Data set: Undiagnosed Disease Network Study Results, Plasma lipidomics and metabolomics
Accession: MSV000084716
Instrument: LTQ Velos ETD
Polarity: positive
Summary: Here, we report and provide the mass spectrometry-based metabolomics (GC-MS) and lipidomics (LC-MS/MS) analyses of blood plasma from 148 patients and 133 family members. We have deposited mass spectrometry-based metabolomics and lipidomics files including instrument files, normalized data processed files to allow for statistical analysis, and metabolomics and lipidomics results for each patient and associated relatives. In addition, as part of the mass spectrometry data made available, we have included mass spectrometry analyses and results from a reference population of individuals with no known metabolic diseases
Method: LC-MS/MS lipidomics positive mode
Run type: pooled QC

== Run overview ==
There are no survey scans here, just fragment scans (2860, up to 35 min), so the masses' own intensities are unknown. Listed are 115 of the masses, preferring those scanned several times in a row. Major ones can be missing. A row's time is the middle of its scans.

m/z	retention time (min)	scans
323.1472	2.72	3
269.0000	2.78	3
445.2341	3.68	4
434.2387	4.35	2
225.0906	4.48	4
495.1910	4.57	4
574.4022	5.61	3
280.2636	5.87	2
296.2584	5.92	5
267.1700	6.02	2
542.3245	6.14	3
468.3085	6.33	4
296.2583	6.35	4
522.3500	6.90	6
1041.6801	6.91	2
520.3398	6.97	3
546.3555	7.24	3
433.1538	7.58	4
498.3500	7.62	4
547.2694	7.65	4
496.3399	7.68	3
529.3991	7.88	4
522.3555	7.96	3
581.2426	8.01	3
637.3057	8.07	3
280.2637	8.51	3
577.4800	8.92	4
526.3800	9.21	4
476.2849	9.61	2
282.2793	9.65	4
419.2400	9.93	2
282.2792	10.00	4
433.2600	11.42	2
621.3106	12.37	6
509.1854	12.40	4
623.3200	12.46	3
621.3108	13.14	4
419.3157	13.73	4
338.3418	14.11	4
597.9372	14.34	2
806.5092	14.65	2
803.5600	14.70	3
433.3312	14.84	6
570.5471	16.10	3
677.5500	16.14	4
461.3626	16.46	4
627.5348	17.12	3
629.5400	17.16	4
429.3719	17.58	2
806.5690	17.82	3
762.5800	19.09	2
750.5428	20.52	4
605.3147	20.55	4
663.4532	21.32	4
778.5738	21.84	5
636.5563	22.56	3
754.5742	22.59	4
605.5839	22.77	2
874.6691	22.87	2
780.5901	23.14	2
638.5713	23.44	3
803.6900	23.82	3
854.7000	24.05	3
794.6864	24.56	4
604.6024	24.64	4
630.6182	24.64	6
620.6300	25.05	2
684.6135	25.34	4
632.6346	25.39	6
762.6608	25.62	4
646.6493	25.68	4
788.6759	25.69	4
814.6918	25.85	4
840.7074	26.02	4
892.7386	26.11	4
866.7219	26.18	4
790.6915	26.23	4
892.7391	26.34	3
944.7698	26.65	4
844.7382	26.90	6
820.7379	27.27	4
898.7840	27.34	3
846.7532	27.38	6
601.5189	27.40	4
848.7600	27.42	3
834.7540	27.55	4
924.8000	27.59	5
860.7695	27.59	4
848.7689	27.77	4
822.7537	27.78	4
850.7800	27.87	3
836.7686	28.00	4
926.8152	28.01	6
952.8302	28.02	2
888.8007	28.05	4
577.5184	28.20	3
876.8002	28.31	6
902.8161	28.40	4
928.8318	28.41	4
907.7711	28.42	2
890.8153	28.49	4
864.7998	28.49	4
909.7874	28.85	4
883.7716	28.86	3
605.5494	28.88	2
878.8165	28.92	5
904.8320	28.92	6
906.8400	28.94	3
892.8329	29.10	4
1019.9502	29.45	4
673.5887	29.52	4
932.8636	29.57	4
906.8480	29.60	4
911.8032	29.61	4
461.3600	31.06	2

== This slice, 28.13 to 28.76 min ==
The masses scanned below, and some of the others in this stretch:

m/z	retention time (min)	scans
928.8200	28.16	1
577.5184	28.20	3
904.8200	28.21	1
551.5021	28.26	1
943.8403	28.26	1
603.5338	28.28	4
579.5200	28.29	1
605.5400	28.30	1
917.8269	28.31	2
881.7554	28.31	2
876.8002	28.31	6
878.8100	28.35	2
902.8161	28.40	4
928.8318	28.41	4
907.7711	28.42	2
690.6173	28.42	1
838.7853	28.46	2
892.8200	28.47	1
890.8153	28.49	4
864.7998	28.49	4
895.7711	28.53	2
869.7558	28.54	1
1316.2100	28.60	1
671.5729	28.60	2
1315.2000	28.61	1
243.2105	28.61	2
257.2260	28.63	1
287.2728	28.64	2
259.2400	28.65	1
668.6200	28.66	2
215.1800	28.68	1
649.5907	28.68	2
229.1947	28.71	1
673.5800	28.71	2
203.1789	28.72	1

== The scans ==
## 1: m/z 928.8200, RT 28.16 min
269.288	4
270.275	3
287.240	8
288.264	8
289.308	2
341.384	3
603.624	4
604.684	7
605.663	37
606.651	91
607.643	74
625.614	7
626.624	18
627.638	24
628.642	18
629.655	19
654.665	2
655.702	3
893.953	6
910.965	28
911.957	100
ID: Tentative composition C59H108NO6+. The selected precursor is its M+2 isotope peak.

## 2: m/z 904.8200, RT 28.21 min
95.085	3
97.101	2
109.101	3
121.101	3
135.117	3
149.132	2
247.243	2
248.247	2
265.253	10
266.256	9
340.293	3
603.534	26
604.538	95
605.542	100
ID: Tentative composition C57H108NO6+. The selected precursor is its M+2 isotope peak.

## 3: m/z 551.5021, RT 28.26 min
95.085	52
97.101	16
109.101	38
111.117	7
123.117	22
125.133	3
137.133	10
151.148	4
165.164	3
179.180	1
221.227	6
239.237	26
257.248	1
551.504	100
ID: The ion is C35H67O4+.
Peak formulas, by exact mass: 95.085 C7H11+ | 97.101 C7H13+ | 109.101 C8H13+ | 111.117 C8H15+ | 123.117 C9H15+ | 125.133 C9H17+ | 137.133 C10H17+ | 151.148 C11H19+ | 165.164 C12H21+ | 221.227 C16H29+ | 239.237 C16H31O+ | 551.504 C35H67O4+ (precursor)

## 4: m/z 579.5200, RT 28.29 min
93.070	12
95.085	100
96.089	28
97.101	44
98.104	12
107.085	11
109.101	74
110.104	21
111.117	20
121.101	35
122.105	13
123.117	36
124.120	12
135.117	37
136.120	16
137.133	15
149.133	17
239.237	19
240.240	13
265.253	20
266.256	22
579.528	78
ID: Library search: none. Formula: undetermined. By mass alone: 149.133 C11H17+, 137.133 C10H17+, 135.117 C10H15+, 123.117 C9H15+, 121.101 C9H13+, 111.117 C8H15+, 109.101 C8H13+, 107.085 C8H11+, 97.101 C7H13+, 95.085 C7H11+, 93.070 C7H9+.

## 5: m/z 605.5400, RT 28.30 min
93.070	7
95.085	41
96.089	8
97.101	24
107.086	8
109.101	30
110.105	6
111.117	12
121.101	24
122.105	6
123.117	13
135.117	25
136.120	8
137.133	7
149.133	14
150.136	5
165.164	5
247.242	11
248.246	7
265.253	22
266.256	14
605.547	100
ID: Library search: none. Tentative formulas, best first: C41H69N2O+ 0.23. By mass alone: 165.164 C12H21+, 149.133 C11H17+, 137.133 C10H17+, 135.117 C10H15+, 123.117 C9H15+, 121.101 C9H13+, 111.117 C8H15+, 109.101 C8H13+, 107.086 C8H11+, 97.101 C7H13+, 95.085 C7H11+, 93.070 C7H9+.

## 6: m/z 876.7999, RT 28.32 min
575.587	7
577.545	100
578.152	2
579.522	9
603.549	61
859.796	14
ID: The ion is C55H106NO6+. Class: Glycerolipids. This scan alone may not settle the call.
Peak formulas, by exact mass: 859.796 C55H105NO5+•

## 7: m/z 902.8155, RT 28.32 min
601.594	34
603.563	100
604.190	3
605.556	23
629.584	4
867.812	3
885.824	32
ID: The ion is C57H108NO6+. This scan alone may not settle the call.

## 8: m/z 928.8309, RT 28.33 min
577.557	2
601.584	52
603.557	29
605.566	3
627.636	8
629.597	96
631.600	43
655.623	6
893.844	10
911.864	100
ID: Tentative composition C59H110NO6+.
Peak formulas, by exact mass: 603.557 C36H75O6+ | 631.600 C42H79O3+ | 655.623 C41H83O5+

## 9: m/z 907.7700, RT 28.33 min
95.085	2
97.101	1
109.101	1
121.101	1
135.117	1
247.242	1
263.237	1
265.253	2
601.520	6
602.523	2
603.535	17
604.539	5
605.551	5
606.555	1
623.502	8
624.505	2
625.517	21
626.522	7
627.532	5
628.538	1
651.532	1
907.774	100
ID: C57H104NaO6+; most likely C57H104O6 as [M+Na]+. No structure assigned.
Peak formulas, by exact mass: 95.085 C7H11+ | 109.101 C8H13+ | 121.101 C9H13+ | 135.117 C10H15+ | 265.253 C18H33O+ | 601.520 C39H69O4+ | 605.551 C39H73O4+ | 623.502 C39H68NaO4+ | 651.532 C41H72NaO4+ | 907.774 C57H104NaO6+ (precursor)

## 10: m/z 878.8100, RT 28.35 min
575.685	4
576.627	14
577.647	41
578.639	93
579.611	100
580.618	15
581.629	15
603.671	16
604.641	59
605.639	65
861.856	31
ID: Tentative composition C55H106NO6+. The selected precursor is its M+2 isotope peak.

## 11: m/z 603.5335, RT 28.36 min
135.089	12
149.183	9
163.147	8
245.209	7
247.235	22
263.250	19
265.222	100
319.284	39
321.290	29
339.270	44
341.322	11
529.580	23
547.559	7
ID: Tentative composition C39H71O4+. This scan alone may not settle the call.

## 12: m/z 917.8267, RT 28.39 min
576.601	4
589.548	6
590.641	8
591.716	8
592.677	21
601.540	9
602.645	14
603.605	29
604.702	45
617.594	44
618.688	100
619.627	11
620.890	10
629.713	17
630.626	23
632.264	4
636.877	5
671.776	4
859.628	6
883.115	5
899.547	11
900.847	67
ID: Tentative composition C57H109N2O6+. This ion alone may not settle the call.

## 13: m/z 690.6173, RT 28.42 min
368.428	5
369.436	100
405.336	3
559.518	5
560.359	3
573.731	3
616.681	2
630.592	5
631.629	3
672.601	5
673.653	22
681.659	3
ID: Tentative composition C47H80NO2+. This scan alone may not settle the call. Some main peaks are unassigned, so the spectrum may be mixed.

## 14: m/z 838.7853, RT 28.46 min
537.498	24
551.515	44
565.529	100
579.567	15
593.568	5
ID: The ion is C52H104NO6+. This scan alone may not settle the call.

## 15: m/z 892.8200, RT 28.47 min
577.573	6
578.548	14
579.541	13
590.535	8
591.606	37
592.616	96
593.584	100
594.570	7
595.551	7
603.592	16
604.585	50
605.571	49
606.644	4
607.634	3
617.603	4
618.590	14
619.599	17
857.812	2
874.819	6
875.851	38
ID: Tentative composition C56H108NO6+. The selected precursor is its M+2 isotope peak.

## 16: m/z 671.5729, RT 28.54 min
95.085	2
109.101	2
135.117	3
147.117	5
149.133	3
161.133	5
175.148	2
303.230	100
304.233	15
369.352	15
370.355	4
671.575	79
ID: Tentatively the lipid CE 18:2 (C45H76O2, [M+Na]+).
Peak formulas, by exact mass: 147.117 C11H15+ | 161.133 C12H17+ | 303.230 C18H32NaO2+ | 369.352 C27H45+ | 671.575 C45H76NaO2+ (precursor)

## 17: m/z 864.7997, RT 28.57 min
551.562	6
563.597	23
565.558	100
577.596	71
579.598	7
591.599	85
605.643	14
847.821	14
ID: The ion is C54H106NO6+. This scan alone may not settle the call.

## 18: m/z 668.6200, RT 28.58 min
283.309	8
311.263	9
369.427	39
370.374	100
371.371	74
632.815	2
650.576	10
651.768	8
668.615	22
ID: Tentative composition C41H82NO5+. This scan alone may not settle the call.

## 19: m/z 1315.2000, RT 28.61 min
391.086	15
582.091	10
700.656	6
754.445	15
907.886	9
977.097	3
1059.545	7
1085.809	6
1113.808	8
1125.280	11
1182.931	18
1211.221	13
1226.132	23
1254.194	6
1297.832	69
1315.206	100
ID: Tentative composition C90H156NO4+. This ion alone may not settle the call.

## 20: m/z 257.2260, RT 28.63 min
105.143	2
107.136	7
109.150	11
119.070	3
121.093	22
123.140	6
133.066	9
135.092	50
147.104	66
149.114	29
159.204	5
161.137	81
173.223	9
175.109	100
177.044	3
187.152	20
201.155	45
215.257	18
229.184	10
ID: The ion is C19H29+. This scan alone may not settle the call. Some main peaks are unassigned, so the spectrum may be mixed.

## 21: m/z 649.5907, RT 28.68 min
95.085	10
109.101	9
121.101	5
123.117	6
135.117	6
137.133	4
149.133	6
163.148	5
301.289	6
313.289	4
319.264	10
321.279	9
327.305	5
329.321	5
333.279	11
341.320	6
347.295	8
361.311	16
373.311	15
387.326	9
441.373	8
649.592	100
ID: Appears at about the same time as scan 16, and together they fit one molecule, C45H76O2, as [M+Na]+ there and [M+H]+ here. Tentatively the lipid CE 18:2 (C45H76O2, [M+H]+).
Peak formulas, by exact mass: 95.085 C7H11+ | 109.101 C8H13+ | 121.101 C9H13+ | 123.117 C9H15+ | 135.117 C10H15+ | 137.133 C10H17+ | 149.133 C11H17+ | 163.148 C12H19+ | 301.289 C22H37+ | 313.289 C23H37+ | 319.264 C21H35O2+ | 321.279 C21H37O2+ | 327.305 C24H39+ | 329.321 C24H41+ | 333.279 C22H37O2+ | 341.320 C25H41+ | 347.295 C23H39O2+ | 361.311 C24H41O2+ | 373.311 C25H41O2+ | 387.326 C26H43O2+ | 441.373 C30H49O2+ | 649.592 C45H77O2+ (precursor)

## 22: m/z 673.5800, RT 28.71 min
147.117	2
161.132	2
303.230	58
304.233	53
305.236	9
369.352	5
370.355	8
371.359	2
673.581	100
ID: The ion is C45H76NaO2+. The selected precursor is its M+2 isotope peak.

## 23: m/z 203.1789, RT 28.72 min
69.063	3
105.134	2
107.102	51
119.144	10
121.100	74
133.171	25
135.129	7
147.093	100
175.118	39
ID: Tentative composition C15H23+. This scan alone may not settle the call. Some main peaks are unassigned, so the spectrum may be mixed.

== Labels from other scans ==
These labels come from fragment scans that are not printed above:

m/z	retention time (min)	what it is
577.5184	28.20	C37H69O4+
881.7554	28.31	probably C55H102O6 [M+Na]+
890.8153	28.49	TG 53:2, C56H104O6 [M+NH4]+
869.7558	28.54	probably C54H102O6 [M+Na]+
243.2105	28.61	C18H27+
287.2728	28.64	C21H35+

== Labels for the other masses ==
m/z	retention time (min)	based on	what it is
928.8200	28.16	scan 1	perhaps an isotope peak of C59H108NO6+
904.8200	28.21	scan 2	perhaps an isotope peak of C57H108NO6+
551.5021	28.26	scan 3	C35H67O4+
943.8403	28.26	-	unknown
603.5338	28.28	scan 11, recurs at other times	tentatively C39H71O4+ (perhaps background, or a peak's tail)
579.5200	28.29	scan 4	unknown
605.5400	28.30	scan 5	unknown
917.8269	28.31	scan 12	tentatively C57H109N2O6+
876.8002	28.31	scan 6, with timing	probably [M+NH4]+ of the molecule that gives 881.7554 (C55H102O6)
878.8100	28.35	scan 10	perhaps an isotope peak of C55H106NO6+
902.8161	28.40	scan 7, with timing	probably [M+NH4]+ of the molecule that gives 907.7711 (C57H104O6)
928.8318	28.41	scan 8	tentatively C59H110NO6+
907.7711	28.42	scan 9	probably C57H104O6 [M+Na]+
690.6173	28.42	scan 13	tentatively C47H80NO2+ (the spectrum may be mixed)
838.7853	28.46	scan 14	probably C52H104NO6+
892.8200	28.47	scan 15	perhaps an isotope peak of C56H108NO6+
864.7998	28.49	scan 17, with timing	probably [M+NH4]+ of the molecule that gives 869.7558 (C54H102O6)
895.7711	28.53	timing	probably [M+Na]+ of the molecule that gives 890.8153 (TG 53:2)
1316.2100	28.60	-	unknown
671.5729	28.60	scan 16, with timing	probably [M+Na]+ of the molecule that gives 649.5907 (tentatively CE 18:2)
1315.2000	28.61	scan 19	tentatively C90H156NO4+
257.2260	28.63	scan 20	probably C19H29+ (the spectrum may be mixed)
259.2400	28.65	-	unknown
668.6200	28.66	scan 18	tentatively C41H82NO5+
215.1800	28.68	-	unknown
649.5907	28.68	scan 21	tentatively CE 18:2, C45H76O2 [M+H]+
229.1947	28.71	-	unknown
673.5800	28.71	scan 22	perhaps an isotope peak of C45H76NaO2+
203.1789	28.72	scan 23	tentatively C15H23+ (the spectrum may be mixed)

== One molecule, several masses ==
- At 28.31 min, 2 masses probably come from one molecule, C55H102O6: 881.7554 [M+Na]+ and 876.8002 [M+NH4]+.
- At 28.42 min, 2 masses probably come from one molecule, C57H104O6: 907.7711 [M+Na]+ and 902.8161 [M+NH4]+.
- At 28.49 min, 2 masses probably come from one molecule, TG 53:2 (C56H104O6): 890.8153 [M+NH4]+ and 895.7711 [M+Na]+.
- At 28.54 min, 2 masses probably come from one molecule, C54H102O6: 869.7558 [M+Na]+ and 864.7998 [M+NH4]+.
- At 28.68 min, 2 masses probably come from one molecule, tentatively CE 18:2 (C45H76O2): 649.5907 [M+H]+ and 671.5729 [M+Na]+.